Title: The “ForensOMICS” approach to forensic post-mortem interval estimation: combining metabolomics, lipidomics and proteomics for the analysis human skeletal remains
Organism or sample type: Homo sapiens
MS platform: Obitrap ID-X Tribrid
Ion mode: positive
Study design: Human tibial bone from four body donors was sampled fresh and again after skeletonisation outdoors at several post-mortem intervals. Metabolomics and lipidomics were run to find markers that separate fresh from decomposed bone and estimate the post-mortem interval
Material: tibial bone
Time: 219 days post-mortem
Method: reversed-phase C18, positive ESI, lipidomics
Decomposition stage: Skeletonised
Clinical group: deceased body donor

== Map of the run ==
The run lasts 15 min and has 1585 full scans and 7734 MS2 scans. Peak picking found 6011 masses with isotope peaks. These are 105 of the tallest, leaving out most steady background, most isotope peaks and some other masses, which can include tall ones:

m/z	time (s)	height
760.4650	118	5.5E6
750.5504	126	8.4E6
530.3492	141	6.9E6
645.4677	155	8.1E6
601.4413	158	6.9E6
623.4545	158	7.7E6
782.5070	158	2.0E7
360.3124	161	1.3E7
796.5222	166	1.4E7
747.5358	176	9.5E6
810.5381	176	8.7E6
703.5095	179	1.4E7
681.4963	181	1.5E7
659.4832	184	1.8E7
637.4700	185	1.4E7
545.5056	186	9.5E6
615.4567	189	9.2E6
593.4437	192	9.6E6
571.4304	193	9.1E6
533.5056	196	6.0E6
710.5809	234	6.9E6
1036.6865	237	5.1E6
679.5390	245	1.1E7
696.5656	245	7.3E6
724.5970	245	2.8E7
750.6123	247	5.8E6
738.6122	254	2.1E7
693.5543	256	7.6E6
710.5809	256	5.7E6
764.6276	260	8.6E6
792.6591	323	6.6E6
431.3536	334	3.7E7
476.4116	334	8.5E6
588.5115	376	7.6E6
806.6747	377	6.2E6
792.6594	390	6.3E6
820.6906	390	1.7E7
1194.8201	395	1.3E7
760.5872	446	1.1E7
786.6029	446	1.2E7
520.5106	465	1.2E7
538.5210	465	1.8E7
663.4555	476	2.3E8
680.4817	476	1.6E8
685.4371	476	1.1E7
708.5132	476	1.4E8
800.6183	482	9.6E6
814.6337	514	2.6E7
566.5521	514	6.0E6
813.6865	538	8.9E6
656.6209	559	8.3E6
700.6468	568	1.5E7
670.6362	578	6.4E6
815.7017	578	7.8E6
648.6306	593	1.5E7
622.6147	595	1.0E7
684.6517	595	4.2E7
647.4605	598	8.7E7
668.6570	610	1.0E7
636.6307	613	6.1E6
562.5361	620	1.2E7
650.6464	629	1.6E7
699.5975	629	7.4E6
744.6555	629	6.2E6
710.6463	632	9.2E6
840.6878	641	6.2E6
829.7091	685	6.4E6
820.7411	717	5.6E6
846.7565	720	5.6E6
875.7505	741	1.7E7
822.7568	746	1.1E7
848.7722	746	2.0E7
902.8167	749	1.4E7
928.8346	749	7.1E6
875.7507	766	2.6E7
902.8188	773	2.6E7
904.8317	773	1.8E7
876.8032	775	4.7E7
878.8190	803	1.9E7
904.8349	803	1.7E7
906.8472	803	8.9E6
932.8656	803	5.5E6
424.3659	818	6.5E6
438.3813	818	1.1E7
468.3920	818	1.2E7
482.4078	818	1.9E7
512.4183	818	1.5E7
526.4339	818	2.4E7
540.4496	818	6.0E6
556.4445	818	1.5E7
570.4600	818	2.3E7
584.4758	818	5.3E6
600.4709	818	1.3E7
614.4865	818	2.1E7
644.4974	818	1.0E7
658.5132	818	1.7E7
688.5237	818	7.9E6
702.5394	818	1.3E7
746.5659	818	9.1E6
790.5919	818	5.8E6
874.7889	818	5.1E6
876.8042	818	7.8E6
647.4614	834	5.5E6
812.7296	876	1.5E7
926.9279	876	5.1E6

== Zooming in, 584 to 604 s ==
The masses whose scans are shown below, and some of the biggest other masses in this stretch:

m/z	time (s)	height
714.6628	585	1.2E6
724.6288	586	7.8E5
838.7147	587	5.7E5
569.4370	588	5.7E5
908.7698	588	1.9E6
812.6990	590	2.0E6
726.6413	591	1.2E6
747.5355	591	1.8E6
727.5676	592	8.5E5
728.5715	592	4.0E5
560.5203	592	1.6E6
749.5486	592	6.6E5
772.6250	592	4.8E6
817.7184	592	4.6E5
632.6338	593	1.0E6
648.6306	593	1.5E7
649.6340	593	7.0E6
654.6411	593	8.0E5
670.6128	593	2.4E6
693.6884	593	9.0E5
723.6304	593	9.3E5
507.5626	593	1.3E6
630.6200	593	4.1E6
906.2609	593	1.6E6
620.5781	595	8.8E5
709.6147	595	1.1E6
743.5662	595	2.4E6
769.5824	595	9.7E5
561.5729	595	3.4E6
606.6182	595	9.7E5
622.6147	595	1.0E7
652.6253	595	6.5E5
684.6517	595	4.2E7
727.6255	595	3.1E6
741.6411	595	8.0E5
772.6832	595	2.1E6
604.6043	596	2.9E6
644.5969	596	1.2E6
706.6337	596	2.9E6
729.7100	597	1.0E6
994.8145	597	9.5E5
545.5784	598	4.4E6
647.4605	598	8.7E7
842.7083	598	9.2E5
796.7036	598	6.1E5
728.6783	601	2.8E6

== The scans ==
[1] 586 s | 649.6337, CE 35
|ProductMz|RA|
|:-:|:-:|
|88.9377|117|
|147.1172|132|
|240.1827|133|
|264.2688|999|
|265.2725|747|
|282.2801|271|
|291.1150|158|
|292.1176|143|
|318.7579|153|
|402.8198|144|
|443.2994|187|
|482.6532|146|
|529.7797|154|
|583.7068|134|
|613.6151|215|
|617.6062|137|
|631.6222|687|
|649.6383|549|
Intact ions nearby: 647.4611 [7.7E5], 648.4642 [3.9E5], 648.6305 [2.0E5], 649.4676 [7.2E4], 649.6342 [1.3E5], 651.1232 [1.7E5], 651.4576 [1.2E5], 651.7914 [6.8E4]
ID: The ion is C42H82NO3+. The selected precursor is its M+1 isotope peak.

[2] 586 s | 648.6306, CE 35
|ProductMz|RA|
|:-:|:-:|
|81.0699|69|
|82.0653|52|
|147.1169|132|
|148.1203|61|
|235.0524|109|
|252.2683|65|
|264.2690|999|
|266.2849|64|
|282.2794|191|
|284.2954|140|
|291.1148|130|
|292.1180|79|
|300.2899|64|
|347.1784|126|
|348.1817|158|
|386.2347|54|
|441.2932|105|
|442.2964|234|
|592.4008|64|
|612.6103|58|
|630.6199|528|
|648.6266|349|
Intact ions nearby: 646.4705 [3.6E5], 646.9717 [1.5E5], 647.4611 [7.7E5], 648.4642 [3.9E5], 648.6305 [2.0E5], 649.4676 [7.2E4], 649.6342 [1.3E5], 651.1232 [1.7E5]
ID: C42H82NO3+; most likely C42H81NO3 as [M+H]+. No structure assigned. Confidence 0.93. Class: Sphingolipids.
Assigned peaks:
  648.6266 C42H82NO3+ precursor
  630.6199 C42H80NO2+
  612.6103 C42H78NO+
  300.2899 C18H38NO2+
  284.2954 C18H38NO+
  282.2794 C18H36NO+
  266.2849 C18H36N+
  264.2690 C18H34N+
  252.2683 C17H34N+
  147.1169 C11H15+
  82.0653 C5H8N+
  81.0699 C6H9+

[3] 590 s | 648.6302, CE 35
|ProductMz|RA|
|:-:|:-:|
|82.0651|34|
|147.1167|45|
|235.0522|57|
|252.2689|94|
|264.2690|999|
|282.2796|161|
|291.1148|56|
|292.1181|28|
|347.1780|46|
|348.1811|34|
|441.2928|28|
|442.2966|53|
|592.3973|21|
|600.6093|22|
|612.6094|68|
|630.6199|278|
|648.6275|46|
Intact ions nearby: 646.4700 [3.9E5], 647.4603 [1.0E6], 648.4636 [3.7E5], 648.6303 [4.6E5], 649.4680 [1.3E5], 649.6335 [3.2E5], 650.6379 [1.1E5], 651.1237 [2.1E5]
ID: ceramide; Cer 18:1;O2/24:1; C42H81NO3; [M+H]+.
Assigned peaks:
  648.6275 C42H82NO3+ precursor
  630.6199 C42H80NO2+
  612.6094 C42H78NO+
  282.2796 C18H36NO+
  264.2690 C18H34N+
  252.2689 C17H34N+
  147.1167 C11H15+

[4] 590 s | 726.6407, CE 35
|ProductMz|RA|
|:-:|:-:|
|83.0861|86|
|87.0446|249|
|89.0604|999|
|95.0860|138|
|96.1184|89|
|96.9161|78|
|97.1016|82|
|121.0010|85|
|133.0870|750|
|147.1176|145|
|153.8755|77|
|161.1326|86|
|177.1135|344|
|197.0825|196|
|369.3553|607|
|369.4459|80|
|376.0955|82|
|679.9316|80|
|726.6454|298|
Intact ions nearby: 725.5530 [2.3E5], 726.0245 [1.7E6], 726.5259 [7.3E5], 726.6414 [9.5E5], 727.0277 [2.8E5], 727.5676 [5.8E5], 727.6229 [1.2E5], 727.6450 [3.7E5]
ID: Fragments with one fitting formula: 161.1326 C12H17+, 97.1016 C7H13+, 95.0860 C7H11+, 89.0604 C4H9O2+, 87.0446 C4H7O2+, 83.0861 C6H11+. No formula scored well. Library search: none. The spectrum may be mixed.

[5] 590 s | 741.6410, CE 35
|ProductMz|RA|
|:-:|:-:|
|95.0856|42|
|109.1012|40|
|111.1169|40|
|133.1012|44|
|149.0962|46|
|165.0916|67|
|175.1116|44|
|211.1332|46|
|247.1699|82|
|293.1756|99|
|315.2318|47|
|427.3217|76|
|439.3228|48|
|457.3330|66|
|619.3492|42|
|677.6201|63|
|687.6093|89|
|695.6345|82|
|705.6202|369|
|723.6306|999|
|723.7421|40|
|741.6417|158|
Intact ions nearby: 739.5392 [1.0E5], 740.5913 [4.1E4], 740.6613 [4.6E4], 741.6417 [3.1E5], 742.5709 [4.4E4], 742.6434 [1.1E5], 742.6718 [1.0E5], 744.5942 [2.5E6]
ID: Ion formula probably C48H85O5+. Confidence 0.58.
Assigned peaks:
  741.6417 C48H85O5+ precursor
  723.6306 C48H83O4+
  705.6202 C48H81O3+
  695.6345 C47H83O3+
  687.6093 C48H79O2+
  457.3330 C29H45O4+
  427.3217 C28H43O3+
  315.2318 C21H31O2+
  293.1756 C17H25O4+
  247.1699 C16H23O2+
  211.1332 C12H19O3+
  175.1116 C12H15O+
  165.0916 C10H13O2+
  149.0962 C10H13O+
  95.0856 C7H11+

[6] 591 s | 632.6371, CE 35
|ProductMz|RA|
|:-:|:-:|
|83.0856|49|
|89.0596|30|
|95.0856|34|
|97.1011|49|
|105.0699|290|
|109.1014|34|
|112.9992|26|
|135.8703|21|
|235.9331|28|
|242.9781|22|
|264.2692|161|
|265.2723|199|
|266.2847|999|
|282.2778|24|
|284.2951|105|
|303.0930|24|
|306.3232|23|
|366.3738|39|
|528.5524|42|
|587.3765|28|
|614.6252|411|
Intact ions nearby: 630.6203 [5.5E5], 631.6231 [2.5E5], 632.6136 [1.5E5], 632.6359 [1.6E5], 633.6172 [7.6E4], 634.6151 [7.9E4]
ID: The ion is C42H82NO2+. Confidence 1.00.
Assigned peaks:
  614.6252 C42H80NO+
  528.5524 C37H70N+
  284.2951 C18H38NO+
  266.2847 C18H36N+
  264.2692 C18H34N+
  105.0699 C8H9+
  97.1011 C7H13+
  83.0856 C6H11+

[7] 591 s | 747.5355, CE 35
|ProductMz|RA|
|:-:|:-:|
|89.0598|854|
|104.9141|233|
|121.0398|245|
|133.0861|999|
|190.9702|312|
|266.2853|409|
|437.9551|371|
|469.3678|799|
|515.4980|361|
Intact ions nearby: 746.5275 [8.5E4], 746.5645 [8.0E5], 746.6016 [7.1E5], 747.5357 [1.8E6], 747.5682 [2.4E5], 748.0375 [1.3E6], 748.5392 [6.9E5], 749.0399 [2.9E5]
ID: Fragments with one fitting formula: 89.0598 C4H9O2+. No formula scored well. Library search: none.

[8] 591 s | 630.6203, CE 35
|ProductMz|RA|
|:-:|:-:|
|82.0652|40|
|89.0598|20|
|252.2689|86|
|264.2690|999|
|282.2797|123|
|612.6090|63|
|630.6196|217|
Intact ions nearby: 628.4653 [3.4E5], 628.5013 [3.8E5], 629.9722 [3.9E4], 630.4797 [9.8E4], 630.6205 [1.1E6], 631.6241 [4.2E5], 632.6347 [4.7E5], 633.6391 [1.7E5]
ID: Elutes with scan 3, and the two masses fit one molecule, C42H81NO3, as [M+H]+ there and [M+H-H2O]+ here. So this ion is probably C42H80NO2+.
Assigned peaks:
  630.6196 C42H80NO2+ precursor
  612.6090 C42H78NO+
  282.2797 C18H36NO+
  264.2690 C18H34N+
  252.2689 C17H34N+

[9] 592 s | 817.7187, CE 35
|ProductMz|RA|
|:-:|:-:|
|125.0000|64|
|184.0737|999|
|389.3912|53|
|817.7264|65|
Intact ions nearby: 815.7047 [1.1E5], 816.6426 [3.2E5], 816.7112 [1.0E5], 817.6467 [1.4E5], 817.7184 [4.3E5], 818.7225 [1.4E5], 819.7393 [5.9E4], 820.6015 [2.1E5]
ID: Level 3: SM 42:0;O2 | C47H97N2O6P | [M+H]+. Only the total of carbons and double bonds is known.
Assigned peaks:
  184.0737 C5H15NO4P+
  125.0000 C2H6O4P+

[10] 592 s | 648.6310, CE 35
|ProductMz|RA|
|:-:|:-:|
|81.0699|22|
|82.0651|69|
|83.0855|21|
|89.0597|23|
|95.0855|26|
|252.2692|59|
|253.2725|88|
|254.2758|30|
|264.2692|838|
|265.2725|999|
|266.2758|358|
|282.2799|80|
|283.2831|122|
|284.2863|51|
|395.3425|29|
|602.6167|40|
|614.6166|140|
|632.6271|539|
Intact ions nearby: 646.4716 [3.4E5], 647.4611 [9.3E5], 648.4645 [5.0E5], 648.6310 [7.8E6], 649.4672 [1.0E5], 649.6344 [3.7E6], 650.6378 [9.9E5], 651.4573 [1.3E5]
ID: Cer 18:1;O2/24:1, C42H81NO3, [M+H]+; ceramide by its class-specific fragments. Double-bond positions are not determined.
Assigned peaks:
  282.2799 C18H36NO+
  264.2692 C18H34N+
  252.2692 C17H34N+
  82.0651 C5H8N+

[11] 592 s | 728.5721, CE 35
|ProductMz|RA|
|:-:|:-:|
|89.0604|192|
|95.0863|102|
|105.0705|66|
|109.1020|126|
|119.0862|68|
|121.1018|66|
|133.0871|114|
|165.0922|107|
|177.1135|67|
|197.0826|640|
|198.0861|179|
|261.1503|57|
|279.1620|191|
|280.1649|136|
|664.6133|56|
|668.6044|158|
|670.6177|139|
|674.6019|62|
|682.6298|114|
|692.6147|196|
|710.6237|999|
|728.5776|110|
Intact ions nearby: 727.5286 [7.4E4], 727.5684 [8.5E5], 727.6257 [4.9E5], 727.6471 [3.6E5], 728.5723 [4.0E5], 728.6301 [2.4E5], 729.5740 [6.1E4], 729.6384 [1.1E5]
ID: Fragments with one fitting formula: 121.1018 C9H13+, 119.0862 C9H11+, 105.0705 C8H9+, 89.0604 C4H9O2+. No formula scored well. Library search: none.

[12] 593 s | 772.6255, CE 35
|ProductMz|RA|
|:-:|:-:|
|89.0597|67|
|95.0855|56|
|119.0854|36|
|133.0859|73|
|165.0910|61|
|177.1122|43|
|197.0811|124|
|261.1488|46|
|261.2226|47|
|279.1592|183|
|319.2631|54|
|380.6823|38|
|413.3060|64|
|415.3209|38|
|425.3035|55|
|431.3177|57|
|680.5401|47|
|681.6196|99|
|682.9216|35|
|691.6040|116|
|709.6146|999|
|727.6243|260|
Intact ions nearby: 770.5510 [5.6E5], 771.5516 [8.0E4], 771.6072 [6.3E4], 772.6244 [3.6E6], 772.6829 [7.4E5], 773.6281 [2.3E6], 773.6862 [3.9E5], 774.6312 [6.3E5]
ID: Fragments with one fitting formula: 95.0855 C7H11+, 89.0597 C4H9O2+. No formula scored well. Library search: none.

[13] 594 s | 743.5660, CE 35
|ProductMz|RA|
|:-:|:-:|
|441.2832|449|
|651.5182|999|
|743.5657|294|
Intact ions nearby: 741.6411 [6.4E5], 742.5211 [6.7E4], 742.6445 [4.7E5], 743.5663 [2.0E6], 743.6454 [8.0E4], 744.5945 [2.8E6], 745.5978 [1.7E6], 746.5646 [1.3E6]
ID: Ranked ion formulas (unconfirmed): C40H80NaO10+, score 0.32. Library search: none.

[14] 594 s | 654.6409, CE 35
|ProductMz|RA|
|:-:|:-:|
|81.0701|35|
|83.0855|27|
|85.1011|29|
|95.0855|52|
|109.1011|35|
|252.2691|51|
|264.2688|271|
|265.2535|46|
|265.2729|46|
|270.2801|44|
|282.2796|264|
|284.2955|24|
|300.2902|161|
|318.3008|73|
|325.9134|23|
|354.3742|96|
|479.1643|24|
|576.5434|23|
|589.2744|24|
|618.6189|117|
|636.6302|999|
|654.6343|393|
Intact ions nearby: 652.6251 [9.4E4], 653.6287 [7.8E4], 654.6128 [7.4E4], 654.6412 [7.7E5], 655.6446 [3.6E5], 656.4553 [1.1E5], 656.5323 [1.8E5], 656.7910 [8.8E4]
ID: Probably Cer 41:0;O3, C41H83NO4, as [M+H]+. Confidence 0.76.
Assigned peaks:
  654.6343 C41H84NO4+ precursor
  636.6302 C41H82NO3+
  618.6189 C41H80NO2+
  354.3742 C23H48NO+
  318.3008 C18H40NO3+
  300.2902 C18H38NO2+
  282.2796 C18H36NO+
  270.2801 C17H36NO+
  265.2535 C18H33O+
  264.2688 C18H34N+
  252.2691 C17H34N+
  95.0855 C7H11+

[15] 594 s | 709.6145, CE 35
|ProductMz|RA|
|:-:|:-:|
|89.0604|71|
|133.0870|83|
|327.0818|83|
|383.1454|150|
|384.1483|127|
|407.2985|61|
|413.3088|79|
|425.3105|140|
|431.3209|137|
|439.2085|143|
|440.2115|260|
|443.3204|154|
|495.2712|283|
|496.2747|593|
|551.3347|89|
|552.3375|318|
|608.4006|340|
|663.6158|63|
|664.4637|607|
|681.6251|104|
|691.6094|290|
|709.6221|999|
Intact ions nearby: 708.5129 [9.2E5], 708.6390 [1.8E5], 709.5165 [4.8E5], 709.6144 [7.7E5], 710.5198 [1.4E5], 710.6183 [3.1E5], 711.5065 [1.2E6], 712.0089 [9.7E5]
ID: Fragments with one fitting formula: 89.0604 C4H9O2+. No formula scored well. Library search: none.

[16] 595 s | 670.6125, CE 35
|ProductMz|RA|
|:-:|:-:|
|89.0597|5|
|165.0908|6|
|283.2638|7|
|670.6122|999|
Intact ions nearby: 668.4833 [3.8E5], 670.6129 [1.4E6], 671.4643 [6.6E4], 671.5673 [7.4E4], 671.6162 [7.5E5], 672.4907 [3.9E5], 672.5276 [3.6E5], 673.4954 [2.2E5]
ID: Appears at about the same time as scan 3, and the two masses fit one molecule, C42H81NO3, as [M+H]+ there and [M+Na]+ here. A weak lead: Cer 42:2;O2, C42H81NO3, [M+Na]+. Another ion of the same compound would help confirm this. Confidence 0.61.
Assigned peaks:
  670.6122 C42H81NNaO3+ precursor
  283.2638 C18H35O2+
  165.0908 C10H13O2+

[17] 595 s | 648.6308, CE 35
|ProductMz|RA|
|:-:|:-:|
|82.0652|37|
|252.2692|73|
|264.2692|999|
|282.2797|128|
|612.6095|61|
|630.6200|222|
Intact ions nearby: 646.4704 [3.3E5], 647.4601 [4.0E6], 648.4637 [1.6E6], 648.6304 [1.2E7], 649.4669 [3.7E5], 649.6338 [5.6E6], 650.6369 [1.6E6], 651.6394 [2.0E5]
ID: The fragments point to ceramide: Cer 18:1;O2/24:1, C42H81NO3, [M+H]+.
Assigned peaks:
  630.6200 C42H80NO2+
  612.6095 C42H78NO+
  282.2797 C18H36NO+
  264.2692 C18H34N+
  252.2692 C17H34N+

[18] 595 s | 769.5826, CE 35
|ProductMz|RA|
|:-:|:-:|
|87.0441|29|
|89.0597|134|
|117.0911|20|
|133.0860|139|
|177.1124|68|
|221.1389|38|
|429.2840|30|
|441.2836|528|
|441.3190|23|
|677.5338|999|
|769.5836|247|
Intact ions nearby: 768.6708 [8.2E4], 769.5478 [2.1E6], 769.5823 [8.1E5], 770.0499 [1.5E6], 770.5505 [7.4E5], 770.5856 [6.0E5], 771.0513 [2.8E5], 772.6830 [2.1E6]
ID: Fragments with one fitting formula: 89.0597 C4H9O2+. No formula scored well. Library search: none. The spectrum may be mixed.

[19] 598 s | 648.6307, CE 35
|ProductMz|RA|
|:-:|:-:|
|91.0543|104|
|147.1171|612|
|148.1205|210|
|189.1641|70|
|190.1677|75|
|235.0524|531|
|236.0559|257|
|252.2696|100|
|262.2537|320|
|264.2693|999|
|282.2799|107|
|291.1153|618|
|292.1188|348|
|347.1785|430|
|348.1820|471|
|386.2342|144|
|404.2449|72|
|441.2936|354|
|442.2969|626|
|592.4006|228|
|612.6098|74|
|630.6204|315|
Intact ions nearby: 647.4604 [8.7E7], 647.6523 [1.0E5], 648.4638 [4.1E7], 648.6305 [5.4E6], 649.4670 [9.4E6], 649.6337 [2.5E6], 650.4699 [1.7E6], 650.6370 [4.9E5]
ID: C42H82NO3+; most likely C42H81NO3 as [M+H]+. No structure assigned. The spectrum may be mixed.

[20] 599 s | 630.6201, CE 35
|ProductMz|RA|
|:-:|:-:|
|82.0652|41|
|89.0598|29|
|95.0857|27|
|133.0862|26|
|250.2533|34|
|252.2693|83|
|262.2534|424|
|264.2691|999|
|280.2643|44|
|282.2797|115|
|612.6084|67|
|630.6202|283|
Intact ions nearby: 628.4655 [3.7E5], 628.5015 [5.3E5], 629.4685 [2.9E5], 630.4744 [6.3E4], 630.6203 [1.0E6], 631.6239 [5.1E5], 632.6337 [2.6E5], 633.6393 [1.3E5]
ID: Comes out with scan 3, and together they fit one molecule, C42H81NO3, as [M+H]+ there and [M+H-H2O]+ here. The ion is then C42H80NO2+.
Assigned peaks:
  630.6202 C42H80NO2+ precursor
  612.6084 C42H78NO+
  282.2797 C18H36NO+
  280.2643 C18H34NO+
  264.2691 C18H34N+
  262.2534 C18H32N+
  252.2693 C17H34N+
  82.0652 C5H8N+

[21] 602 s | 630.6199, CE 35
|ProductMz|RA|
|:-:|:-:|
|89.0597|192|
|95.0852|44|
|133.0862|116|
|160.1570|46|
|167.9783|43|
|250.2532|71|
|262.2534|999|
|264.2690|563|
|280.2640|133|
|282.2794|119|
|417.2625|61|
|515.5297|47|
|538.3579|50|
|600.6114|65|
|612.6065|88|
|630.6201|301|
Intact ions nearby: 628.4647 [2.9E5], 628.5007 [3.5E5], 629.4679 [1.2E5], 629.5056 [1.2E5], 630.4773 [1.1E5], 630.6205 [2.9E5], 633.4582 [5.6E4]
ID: This mass peaks at the same time as that of scan 3, and together they fit one molecule, C42H81NO3, as [M+H]+ there and [M+H-H2O]+ here. The ion is then C42H80NO2+.
Assigned peaks:
  630.6201 C42H80NO2+ precursor
  612.6065 C42H78NO+
  282.2794 C18H36NO+
  280.2640 C18H34NO+
  264.2690 C18H34N+
  262.2534 C18H32N+
  250.2532 C17H32N+
  95.0852 C7H11+

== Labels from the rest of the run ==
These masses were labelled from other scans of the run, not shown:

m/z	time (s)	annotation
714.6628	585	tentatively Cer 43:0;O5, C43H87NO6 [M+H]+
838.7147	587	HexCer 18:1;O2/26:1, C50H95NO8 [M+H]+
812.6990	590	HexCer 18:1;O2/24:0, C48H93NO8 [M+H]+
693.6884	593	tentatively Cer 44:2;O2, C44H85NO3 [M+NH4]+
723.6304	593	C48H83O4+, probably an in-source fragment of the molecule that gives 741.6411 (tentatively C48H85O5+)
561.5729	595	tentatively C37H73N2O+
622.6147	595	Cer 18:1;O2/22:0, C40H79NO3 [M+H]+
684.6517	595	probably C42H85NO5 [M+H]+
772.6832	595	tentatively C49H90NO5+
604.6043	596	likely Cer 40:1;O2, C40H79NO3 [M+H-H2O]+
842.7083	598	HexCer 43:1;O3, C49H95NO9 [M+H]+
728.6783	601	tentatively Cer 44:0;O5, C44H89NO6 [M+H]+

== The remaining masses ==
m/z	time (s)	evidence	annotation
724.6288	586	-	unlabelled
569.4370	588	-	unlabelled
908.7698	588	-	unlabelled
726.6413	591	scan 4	unlabelled
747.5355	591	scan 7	unlabelled
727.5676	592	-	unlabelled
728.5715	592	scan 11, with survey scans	probably an isotope peak of 727.5676
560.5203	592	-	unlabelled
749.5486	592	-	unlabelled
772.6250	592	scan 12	unlabelled
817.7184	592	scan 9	SM 42:0;O2, C47H97N2O6P [M+H]+
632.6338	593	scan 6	C42H82NO2+
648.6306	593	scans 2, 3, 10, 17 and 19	Cer 18:1;O2/24:1, C42H81NO3 [M+H]+
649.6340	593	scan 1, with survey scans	probably an isotope peak of 648.6306
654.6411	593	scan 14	likely Cer 41:0;O3, C41H83NO4 [M+H]+
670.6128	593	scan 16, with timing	probably [M+Na]+ of the molecule that gives 648.6306 (Cer 18:1;O2/24:1)
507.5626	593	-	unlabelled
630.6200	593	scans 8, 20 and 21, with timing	probably [M+H-H2O]+ of the molecule that gives 648.6306 (Cer 18:1;O2/24:1)
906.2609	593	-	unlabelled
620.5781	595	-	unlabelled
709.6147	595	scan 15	unlabelled
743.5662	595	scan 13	unlabelled
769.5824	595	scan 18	unlabelled
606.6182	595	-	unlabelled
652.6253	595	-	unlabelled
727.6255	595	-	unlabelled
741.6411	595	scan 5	tentatively C48H85O5+
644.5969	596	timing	probably [M+Na]+ of the molecule that gives 622.6147 (Cer 18:1;O2/22:0)
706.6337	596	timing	probably [M+Na]+ of the molecule that gives 684.6517 (C42H85NO5)
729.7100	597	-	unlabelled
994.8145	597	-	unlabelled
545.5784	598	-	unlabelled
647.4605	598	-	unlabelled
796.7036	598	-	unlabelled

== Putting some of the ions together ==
- At 593 s, 3 masses probably come from one molecule, Cer 18:1;O2/24:1 (C42H81NO3): 648.6306 [M+H]+, 670.6128 [M+Na]+ and 630.6200 [M+H-H2O]+.
- At 595 s, 2 masses probably come from one molecule, Cer 18:1;O2/22:0 (C40H79NO3): 622.6147 [M+H]+ and 644.5969 [M+Na]+.
- At 595 s, 2 masses probably come from one molecule, C42H85NO5: 684.6517 [M+H]+ and 706.6337 [M+Na]+.